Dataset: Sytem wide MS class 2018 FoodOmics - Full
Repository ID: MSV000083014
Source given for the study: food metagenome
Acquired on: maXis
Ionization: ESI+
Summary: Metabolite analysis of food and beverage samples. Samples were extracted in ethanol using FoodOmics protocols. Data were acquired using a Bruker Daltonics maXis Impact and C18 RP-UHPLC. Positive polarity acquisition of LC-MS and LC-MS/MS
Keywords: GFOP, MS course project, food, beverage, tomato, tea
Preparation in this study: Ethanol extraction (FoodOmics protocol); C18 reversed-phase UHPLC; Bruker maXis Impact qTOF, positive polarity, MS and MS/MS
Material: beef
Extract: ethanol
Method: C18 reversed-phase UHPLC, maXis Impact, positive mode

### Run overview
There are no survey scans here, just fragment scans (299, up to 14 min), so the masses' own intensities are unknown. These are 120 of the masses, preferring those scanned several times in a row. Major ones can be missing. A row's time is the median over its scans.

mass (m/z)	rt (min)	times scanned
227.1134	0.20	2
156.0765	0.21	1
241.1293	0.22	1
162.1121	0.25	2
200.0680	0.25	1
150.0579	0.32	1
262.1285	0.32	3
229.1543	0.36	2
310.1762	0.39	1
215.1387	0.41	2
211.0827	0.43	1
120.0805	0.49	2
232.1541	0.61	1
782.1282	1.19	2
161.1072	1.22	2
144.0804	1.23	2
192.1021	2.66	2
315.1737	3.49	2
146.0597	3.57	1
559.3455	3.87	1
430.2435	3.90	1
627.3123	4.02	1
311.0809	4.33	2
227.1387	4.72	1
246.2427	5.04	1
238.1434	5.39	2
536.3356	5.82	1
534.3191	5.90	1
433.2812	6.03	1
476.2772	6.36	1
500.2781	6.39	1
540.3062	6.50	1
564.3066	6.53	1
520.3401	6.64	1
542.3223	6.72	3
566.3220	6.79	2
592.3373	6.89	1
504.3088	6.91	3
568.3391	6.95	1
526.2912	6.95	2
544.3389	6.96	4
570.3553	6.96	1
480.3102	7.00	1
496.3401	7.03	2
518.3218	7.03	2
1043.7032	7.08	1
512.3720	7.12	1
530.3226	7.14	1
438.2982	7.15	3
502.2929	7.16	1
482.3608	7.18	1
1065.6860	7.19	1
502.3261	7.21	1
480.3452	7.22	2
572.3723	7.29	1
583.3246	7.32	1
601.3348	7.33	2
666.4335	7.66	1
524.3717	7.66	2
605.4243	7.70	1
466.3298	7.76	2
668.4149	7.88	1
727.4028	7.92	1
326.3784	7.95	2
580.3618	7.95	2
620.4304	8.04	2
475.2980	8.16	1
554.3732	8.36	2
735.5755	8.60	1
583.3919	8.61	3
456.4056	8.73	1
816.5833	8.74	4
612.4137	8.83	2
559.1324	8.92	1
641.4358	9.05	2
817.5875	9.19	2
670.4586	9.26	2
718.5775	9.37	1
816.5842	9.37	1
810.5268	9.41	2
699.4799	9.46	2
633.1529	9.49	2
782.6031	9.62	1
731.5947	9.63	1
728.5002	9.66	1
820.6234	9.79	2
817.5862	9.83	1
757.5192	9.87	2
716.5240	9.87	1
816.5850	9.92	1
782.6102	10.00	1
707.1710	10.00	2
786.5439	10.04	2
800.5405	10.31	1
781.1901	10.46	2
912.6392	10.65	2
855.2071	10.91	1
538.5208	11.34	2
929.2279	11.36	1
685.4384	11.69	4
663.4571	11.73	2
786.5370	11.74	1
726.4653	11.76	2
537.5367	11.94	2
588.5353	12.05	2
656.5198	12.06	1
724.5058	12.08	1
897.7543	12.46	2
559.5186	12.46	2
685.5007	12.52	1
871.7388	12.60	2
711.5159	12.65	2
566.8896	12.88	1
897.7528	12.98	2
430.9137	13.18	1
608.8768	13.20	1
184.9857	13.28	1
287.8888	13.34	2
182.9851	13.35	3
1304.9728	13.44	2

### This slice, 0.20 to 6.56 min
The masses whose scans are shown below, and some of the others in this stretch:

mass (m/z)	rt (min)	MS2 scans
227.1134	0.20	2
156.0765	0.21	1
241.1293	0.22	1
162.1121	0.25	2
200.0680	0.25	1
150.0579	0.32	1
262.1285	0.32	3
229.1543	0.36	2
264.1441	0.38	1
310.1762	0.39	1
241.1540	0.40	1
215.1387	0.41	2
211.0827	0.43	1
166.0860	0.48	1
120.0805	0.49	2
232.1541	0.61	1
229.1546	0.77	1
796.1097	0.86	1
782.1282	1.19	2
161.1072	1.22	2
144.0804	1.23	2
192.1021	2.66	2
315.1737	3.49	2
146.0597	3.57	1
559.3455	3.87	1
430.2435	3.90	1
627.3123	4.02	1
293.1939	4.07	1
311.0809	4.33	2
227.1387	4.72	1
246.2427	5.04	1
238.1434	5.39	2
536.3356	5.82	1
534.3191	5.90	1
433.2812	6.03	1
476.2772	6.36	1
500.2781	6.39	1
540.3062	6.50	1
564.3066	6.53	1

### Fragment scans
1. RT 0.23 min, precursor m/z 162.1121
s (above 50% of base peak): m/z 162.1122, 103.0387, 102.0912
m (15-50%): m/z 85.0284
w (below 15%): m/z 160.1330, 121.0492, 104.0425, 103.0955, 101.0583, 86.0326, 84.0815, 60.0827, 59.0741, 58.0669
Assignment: The ion is C7H16NO3+. Estimated probability 1.00.
Peaks: 85.0284 C4H5O2+ | 102.0912 C5H12NO+ loss of C2H4O2 | 103.0387 C4H7O3+ loss of C3H9N | 162.1122 precursor

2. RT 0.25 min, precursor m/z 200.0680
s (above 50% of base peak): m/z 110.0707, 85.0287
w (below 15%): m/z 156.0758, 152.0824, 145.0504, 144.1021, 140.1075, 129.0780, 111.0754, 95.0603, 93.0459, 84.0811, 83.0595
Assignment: Ion C7H15KNO3+, likely [M+K]+ of C7H15NO3; structure open. This ion alone may not settle the call. Estimated probability 0.82.
Peaks: 84.0811 C5H10N+ loss of C2H5KO3 | 85.0287 C4H5O2+ | 144.1021 C7H14NO2+ loss of HKO

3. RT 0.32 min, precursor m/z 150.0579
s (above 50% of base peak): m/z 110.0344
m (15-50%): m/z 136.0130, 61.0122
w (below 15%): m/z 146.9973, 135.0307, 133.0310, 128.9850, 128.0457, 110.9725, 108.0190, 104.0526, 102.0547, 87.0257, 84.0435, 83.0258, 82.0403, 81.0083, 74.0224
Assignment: Best ion formula, uncertain: C5H12NO2S+. Some main peaks are unassigned, so the spectrum may be mixed.

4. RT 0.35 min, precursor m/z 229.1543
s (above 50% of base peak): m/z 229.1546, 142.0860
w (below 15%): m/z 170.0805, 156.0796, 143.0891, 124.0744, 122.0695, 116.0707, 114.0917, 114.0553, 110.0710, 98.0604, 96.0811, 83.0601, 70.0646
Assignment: [M]+ of C11H21N2O3; best candidate, uncertain: Tmap, CC(C(=O)N1CCCC1C(=O)[O-])[N+](C)(C)C. Estimated probability 0.68.
Peaks: 70.0646 C4H8N+ loss of C7H13NO3 | 96.0811 C6H10N+ loss of C5H11NO3 | 114.0553 C5H8NO2+ loss of C6H13NO | 114.0917 C6H12NO+ loss of C5H9NO2 | 142.0860 C7H12NO2+ loss of C4H9NO | 229.1546 precursor
Structure candidates, most likely first: Tmap, CC(C(=O)N1CCCC1C(=O)[O-])[N+](C)(C)C as [M]+, p=0.68 | C[N+](C)(C)CCC(=O)N1CCCC1C(=O)O as [M]+ (in silico), p=0.03 | none of these, p=0.29

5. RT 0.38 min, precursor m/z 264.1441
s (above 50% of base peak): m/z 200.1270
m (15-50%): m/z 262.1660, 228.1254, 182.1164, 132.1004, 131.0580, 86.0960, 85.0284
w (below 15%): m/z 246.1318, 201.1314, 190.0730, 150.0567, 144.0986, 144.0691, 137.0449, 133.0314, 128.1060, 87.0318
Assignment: Ion C11H22NO6+, likely [M+H]+ of C11H21NO6; structure open. Estimated probability 0.95.
Peaks: 85.0284 C4H5O2+ loss of C7H17NO4 | 86.0960 C5H12N+ loss of C6H10O6 | 128.1060 C7H14NO+ loss of C4H8O5 | 137.0449 C4H9O5+ loss of C7H13NO | 182.1164 C10H16NO2+ | 200.1270 C10H18NO3+ loss of CH2O2 + H2O | 246.1318 C11H20NO5+ loss of H2O
Structure candidates for C11H21NO6 [M+H]+, most likely first: CC(C)CC(NCC(=O)C(O)C(O)CO)C(=O)O, p=0.19 | CC(C)CC(NCC1(O)OCC(O)C1O)C(=O)O (in silico), p=0.16 | none of these, p=0.65

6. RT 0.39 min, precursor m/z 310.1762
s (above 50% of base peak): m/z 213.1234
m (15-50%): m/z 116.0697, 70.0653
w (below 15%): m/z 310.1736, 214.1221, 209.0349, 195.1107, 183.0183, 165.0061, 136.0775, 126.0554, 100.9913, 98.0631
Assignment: [M+H]+ of C15H23N3O4; probably Pro-Pro-Pro, O=C(O)C1CCCN1C(=O)C1CCCN1C(=O)C1CCCN1 or a near isomer. Estimated probability 0.76. Class: Polypeptides.
Peaks: 70.0653 C4H8N+ | 116.0697 C5H10NO2+ loss of C10H14N2O2 | 126.0554 C6H8NO2+ loss of C9H16N2O2 | 213.1234 C10H17N2O3+ loss of C5H7NO | 214.1221 C14H16NO+ | 310.1736 precursor

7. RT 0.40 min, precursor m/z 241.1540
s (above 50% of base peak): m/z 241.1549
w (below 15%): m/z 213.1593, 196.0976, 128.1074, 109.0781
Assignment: Best ion formula, uncertain: C12H21N2O3+.

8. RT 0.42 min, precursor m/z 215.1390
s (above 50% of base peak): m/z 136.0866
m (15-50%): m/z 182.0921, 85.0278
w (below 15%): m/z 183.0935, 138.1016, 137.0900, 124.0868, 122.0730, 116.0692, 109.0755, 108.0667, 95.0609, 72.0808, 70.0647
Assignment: The ion is C10H19N2O3+. A better scan would help confirm this. Some main peaks are unassigned, so the spectrum may be mixed.

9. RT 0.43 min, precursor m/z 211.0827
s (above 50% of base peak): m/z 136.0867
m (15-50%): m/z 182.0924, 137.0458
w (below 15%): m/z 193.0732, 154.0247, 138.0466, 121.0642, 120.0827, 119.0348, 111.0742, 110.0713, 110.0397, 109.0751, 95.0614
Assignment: Ion C8H11N4O3+, likely [M+H]+ of C8H10N4O3; structure open. Estimated probability 0.71.
Peaks: 109.0751 C6H9N2+ loss of C2H2N2O3 | 110.0713 C5H8N3+ loss of C3H3NO3 | 136.0867 C7H10N3+ loss of CHNO3 | 137.0458 C5H5N4O+ loss of C3H6O2

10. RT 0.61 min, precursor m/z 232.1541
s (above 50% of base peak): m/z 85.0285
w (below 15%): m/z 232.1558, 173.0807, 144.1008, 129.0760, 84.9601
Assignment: acylcarnitine; CAR 4:0; C11H21NO4; [M+H]+.
Peaks: 85.0285 C4H5O2+ loss of C7H17NO2 | 144.1008 C7H14NO2+ loss of C4H8O2 | 173.0807 C8H13O4+ loss of C3H9N | 232.1558 precursor

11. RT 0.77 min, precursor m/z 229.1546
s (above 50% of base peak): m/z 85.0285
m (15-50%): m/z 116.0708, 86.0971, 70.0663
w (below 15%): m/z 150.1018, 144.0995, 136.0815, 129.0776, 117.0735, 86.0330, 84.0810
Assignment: The ion is C11H21N2O3+. A better scan would help confirm this. Estimated probability 0.96.
Peaks: 85.0285 C4H5O2+ loss of C7H16N2O | 86.0971 C5H12N+ loss of C6H9NO3 | 116.0708 C5H10NO2+ loss of C6H11NO

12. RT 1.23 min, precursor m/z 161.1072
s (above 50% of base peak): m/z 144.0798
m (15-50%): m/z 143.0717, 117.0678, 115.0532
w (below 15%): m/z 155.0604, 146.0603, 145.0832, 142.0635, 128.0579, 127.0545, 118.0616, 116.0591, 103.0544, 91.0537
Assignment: [M+H]+ of C10H12N2, probably Tryptamine, NCCc1c[nH]c2ccccc12. Estimated probability 0.83.
Peaks: 91.0537 C7H7+ loss of C3H6N2 | 115.0532 C9H7+ loss of CH6N2 | 143.0717 C10H9N+• | 144.0798 C10H10N+ loss of NH3
Structure candidates for C10H12N2 [M+H]+, most likely first: Tryptamine, NCCc1c[nH]c2ccccc12, p=0.83 | none of these, p=0.17

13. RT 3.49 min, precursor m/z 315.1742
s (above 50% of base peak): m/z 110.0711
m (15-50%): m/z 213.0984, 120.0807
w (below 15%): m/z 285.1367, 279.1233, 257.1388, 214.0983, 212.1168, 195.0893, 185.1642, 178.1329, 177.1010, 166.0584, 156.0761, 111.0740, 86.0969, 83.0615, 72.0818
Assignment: Low-mass fragments fit 120.0807 C8H10N+, 86.0969 C5H12N+. Often a marker: 120.0807 (phenylalanine immonium); isomers are possible. Formula: undetermined. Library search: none.

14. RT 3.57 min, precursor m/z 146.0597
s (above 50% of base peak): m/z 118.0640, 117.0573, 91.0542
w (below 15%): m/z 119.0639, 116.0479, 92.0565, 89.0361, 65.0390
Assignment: The ion is C9H8NO+. Estimated probability 1.00.
Peaks: 65.0390 C5H5+ loss of C4H3NO | 91.0542 C7H7+ loss of C2HNO | 117.0573 C8H7N+• | 118.0640 C8H8N+ loss of CO

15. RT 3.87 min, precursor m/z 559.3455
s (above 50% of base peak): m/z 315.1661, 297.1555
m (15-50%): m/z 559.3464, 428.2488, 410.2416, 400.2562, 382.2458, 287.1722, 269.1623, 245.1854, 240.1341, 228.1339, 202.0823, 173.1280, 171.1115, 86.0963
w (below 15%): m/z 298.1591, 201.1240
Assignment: Ion C25H47N6O8+, likely [M+H]+ of C25H46N6O8; structure open. Estimated probability 0.95. Class: Carboxylic acids and derivatives.
Peaks: 86.0963 C5H12N+ | 171.1115 C8H15N2O2+ | 173.1280 C8H17N2O2+ | 201.1240 C9H17N2O3+ | 202.0823 C7H12N3O4+ | 228.1339 C10H18N3O3+ | 240.1341 C11H18N3O3+ | 245.1854 C12H25N2O3+ | 297.1555 C13H21N4O4+ | 315.1661 C13H23N4O5+ | 410.2416 C24H32N3O3+ | 428.2488 C19H34N5O6+ loss of C6H13NO2 | 559.3464 precursor

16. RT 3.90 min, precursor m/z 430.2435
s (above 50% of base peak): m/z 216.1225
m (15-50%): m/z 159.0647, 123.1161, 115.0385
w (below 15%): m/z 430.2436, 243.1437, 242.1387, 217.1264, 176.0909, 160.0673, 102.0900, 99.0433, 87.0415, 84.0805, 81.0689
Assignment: [M+H]+ of C21H35NO8, probably COC(=O)CCC(=O)OCCN1C(C)(C)CC(OC(=O)CCC(=O)OC)CC1(C)C. Estimated probability 0.78. Class: Carboxylic acids and derivatives.
Peaks: 99.0433 C5H7O2+ | 115.0385 C5H7O3+ | 123.1161 C9H15+ | 159.0647 C7H11O4+ | 176.0909 C7H14NO4+ | 216.1225 C10H18NO4+ | 242.1387 C12H20NO4+ loss of C9H16O4 | 430.2436 precursor
Structure candidates for C21H35NO8 [M+H]+, most likely first: COC(=O)CCC(=O)OCCN1C(C)(C)CC(OC(=O)CCC(=O)OC)CC1(C)C, p=0.78 | none of these, p=0.22

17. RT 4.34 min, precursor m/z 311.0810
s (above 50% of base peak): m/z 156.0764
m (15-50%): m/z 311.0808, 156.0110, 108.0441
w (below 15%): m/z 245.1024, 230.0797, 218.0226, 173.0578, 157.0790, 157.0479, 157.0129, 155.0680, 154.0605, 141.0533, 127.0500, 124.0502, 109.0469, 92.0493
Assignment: [M+H]+ of C12H14N4O4S, probably Sulfadimethoxine, COc1cc(NS(=O)(=O)c2ccc(N)cc2)nc(OC)n1. Estimated probability 0.79. Class: Benzene and substituted derivatives.
Peaks: 92.0493 C6H6N+ | 108.0441 C6H6NO+ | 141.0533 C7H9O3+ loss of C5H6N4OS | 154.0605 C6H8N3O2+ loss of C6H7NO2S | 156.0110 C6H6NO2S+ loss of C6H9N3O2 | 156.0764 C6H10N3O2+ loss of C6H5NO2S | 218.0226 C6H8N3O4S+ loss of C6H7N | 245.1024 C12H13N4O2+ loss of H2O2S | 311.0808 precursor
Structure candidates for C12H14N4O4S [M+H]+, most likely first: Sulfadimethoxine, COc1cc(NS(=O)(=O)c2ccc(N)cc2)nc(OC)n1, p=0.79 | sulphamoprine, COc1cc(OC)nc(NS(=O)(=O)c2ccc(N)cc2)n1, p=0.09 | Sulfadoxine, COc1ncnc(NS(=O)(=O)c2ccc(N)cc2)c1OC, p=0.05 | none of these, p=0.07

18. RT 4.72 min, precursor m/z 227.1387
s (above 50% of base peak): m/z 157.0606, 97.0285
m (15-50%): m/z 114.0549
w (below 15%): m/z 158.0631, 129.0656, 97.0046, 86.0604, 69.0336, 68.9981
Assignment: [M+H]+ of C11H18N2O3; best candidate, uncertain: pentobarbital, CCCC(C)C1(CC)C(=O)NC(=O)NC1=O. Estimated probability 0.58. Class: Azolidines.
Peaks: 69.0336 C4H5O+ loss of C7H14N2O2 | 97.0285 C5H5O2+ loss of C6H14N2O | 114.0549 C5H8NO2+ loss of C6H11NO | 129.0656 C5H9N2O2+ loss of C6H10O | 157.0606 C6H9N2O3+ loss of C5H10
Structure candidates for C11H18N2O3 [M+H]+, most likely first: pentobarbital, CCCC(C)C1(CC)C(=O)NC(=O)NC1=O, p=0.58 | 5-ethyl-5-pentan-3-yl-1,3-diazinane-2,4,6-trione, CCC(CC)C1(CC)C(=O)NC(=O)NC1=O, p=0.06 | Amobarbital, CCC1(CCC(C)C)C(=O)N=C(O)NC1=O, p=0.06 | 5-ethyl-1-pentan-2-yl-1,3-diazinane-2,4,6-trione, CCCC(C)N1C(=O)NC(=O)C(CC)C1=O, p=0.05 | none of these, p=0.25

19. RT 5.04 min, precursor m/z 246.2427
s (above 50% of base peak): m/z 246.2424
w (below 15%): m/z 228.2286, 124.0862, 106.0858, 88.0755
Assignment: The ion is C14H32NO2+. A better scan would help confirm this.

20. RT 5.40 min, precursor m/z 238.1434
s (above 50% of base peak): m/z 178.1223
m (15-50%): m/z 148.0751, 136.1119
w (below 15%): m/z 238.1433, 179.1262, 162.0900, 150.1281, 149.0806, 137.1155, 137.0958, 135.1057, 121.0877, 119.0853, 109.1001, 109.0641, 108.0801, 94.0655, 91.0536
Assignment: Ion C13H20NO3+, likely [M+H]+ of C13H19NO3; structure open. Estimated probability 0.86.
Peaks: 109.0641 C7H9O+ loss of C6H11NO2 | 119.0853 C9H11+ loss of C4H9NO3 | 136.1119 C9H14N+ loss of C4H6O3 | 137.0958 C9H13O+ loss of C4H7NO2 | 148.0751 C9H10NO+ loss of C4H10O2 | 150.1281 C10H16N+ loss of C3H4O3 | 178.1223 C11H16NO+ loss of C2H4O2 | 238.1433 precursor

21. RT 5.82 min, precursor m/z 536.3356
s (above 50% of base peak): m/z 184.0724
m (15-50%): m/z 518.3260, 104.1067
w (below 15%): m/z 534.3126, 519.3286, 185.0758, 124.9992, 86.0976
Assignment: Ion C26H51NO8P+, likely [M+H]+ of C26H50NO8P; structure open. Estimated probability 0.79. Class: Glycerophospholipids.
Peaks: 104.1067 C5H14NO+ | 124.9992 C2H6O4P+ | 518.3260 C26H49NO7P+ loss of H2O

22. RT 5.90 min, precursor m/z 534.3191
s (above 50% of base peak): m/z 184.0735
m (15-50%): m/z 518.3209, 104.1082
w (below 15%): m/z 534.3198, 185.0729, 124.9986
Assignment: Likely the lipid PC 18:2 (C26H48NO8P, [M+H]+). Estimated probability 0.88.
Peaks: 124.9986 C2H6O4P+ | 534.3198 precursor

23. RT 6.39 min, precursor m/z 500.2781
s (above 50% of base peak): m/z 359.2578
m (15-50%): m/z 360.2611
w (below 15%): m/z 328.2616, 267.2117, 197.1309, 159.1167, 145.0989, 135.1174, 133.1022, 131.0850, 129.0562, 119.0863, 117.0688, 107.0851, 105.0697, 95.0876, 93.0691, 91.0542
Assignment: Fragments are those of a lysophosphatidylethanolamine. Mass fits LPE 20:5, C25H42NO7P, as [M+H]+.
Peaks: 91.0542 C7H7+ | 93.0691 C7H9+ | 105.0697 C8H9+ | 107.0851 C8H11+ | 117.0688 C9H9+ | 129.0562 C9H7N+• | 131.0850 C10H11+ | 135.1174 C10H15+ | 159.1167 C12H15+ | 197.1309 C15H17+ | 267.2117 C20H27+ | 328.2616 C22H34NO+ loss of C3H9O6P | 359.2578 C23H35O3+ loss of C2H8NO4P

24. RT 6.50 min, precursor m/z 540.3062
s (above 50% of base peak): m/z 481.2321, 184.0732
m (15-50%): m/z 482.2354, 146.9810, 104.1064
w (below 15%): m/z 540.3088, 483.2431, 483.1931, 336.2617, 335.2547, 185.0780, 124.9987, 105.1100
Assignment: [M+Na]+ of LPC 18:3, C26H48NO7P. Estimated probability 0.91.
Peaks: 104.1064 C5H14NO+ | 146.9810 C2H5NaO4P+ | 335.2547 C19H36NaO3+ | 481.2321 C23H39NaO7P+ loss of C3H9N | 540.3088 precursor

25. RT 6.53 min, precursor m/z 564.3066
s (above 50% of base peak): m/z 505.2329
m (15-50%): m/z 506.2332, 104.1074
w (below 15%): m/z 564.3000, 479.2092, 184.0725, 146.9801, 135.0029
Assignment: Likely the lipid LPC 20:5 (C28H48NO7P, [M+Na]+). Estimated probability 0.72.
Peaks: 104.1074 C5H14NO+ | 505.2329 C25H39NaO7P+ loss of C3H9N | 564.3000 precursor

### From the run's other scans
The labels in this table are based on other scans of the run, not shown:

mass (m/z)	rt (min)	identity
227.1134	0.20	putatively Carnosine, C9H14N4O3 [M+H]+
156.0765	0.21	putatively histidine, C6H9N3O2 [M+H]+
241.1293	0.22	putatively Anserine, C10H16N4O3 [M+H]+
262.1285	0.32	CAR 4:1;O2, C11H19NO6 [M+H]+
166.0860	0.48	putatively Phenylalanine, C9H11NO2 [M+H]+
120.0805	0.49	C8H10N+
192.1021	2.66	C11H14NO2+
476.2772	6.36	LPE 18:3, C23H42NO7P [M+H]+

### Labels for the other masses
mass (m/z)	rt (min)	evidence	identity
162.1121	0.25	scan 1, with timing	probably [M+H]+ of the molecule that gives 200.0680 (C7H15NO3)
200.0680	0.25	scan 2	probably C7H15NO3 [M+K]+
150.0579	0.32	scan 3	tentatively C5H12NO2S+ (the spectrum may be mixed)
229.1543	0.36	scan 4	tentatively Tmap, C11H21N2O3 [M]+
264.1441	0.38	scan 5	probably C11H21NO6 [M+H]+
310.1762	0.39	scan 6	likely Pro-Pro-Pro or an isomer, C15H23N3O4 [M+H]+
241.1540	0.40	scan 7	tentatively C12H21N2O3+
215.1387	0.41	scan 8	probably C10H19N2O3+ (the spectrum may be mixed)
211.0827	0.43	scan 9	probably C8H10N4O3 [M+H]+
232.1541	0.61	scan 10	CAR 4:0, C11H21NO4 [M+H]+
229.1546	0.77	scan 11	probably C11H21N2O3+
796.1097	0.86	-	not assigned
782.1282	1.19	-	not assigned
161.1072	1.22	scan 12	likely Tryptamine, C10H12N2 [M+H]+
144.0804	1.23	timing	probably [M+H-NH3]+ of the molecule that gives 161.1072 (likely Tryptamine)
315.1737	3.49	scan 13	not assigned
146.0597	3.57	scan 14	C9H8NO+
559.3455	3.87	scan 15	probably C25H46N6O8 [M+H]+
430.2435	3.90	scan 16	likely COC(=O)CCC(=O)OCCN1C(C)(C)CC(OC(=O)CCC(=O)OC)CC1(C)C, C21H35NO8 [M+H]+, usually a lab contaminant
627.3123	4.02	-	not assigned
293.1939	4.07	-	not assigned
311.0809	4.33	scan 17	likely Sulfadimethoxine, C12H14N4O4S [M+H]+, often an added standard
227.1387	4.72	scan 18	tentatively pentobarbital, C11H18N2O3 [M+H]+
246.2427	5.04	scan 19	probably C14H32NO2+
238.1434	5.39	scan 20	probably C13H19NO3 [M+H]+
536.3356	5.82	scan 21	probably C26H50NO8P [M+H]+
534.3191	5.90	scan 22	likely PC 18:2, C26H48NO8P [M+H]+
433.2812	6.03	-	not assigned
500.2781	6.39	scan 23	LPE 20:5, C25H42NO7P [M+H]+
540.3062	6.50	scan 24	LPC 18:3, C26H48NO7P [M+Na]+
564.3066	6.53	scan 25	likely LPC 20:5, C28H48NO7P [M+Na]+

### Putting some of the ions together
- At 0.25 min, 2 masses probably come from one molecule, C7H15NO3: 200.0680 [M+K]+ and 162.1121 [M+H]+.
- At 1.22 min, 2 masses probably come from one molecule, likely Tryptamine (C10H12N2): 161.1072 [M+H]+ and 144.0804 [M+H-NH3]+.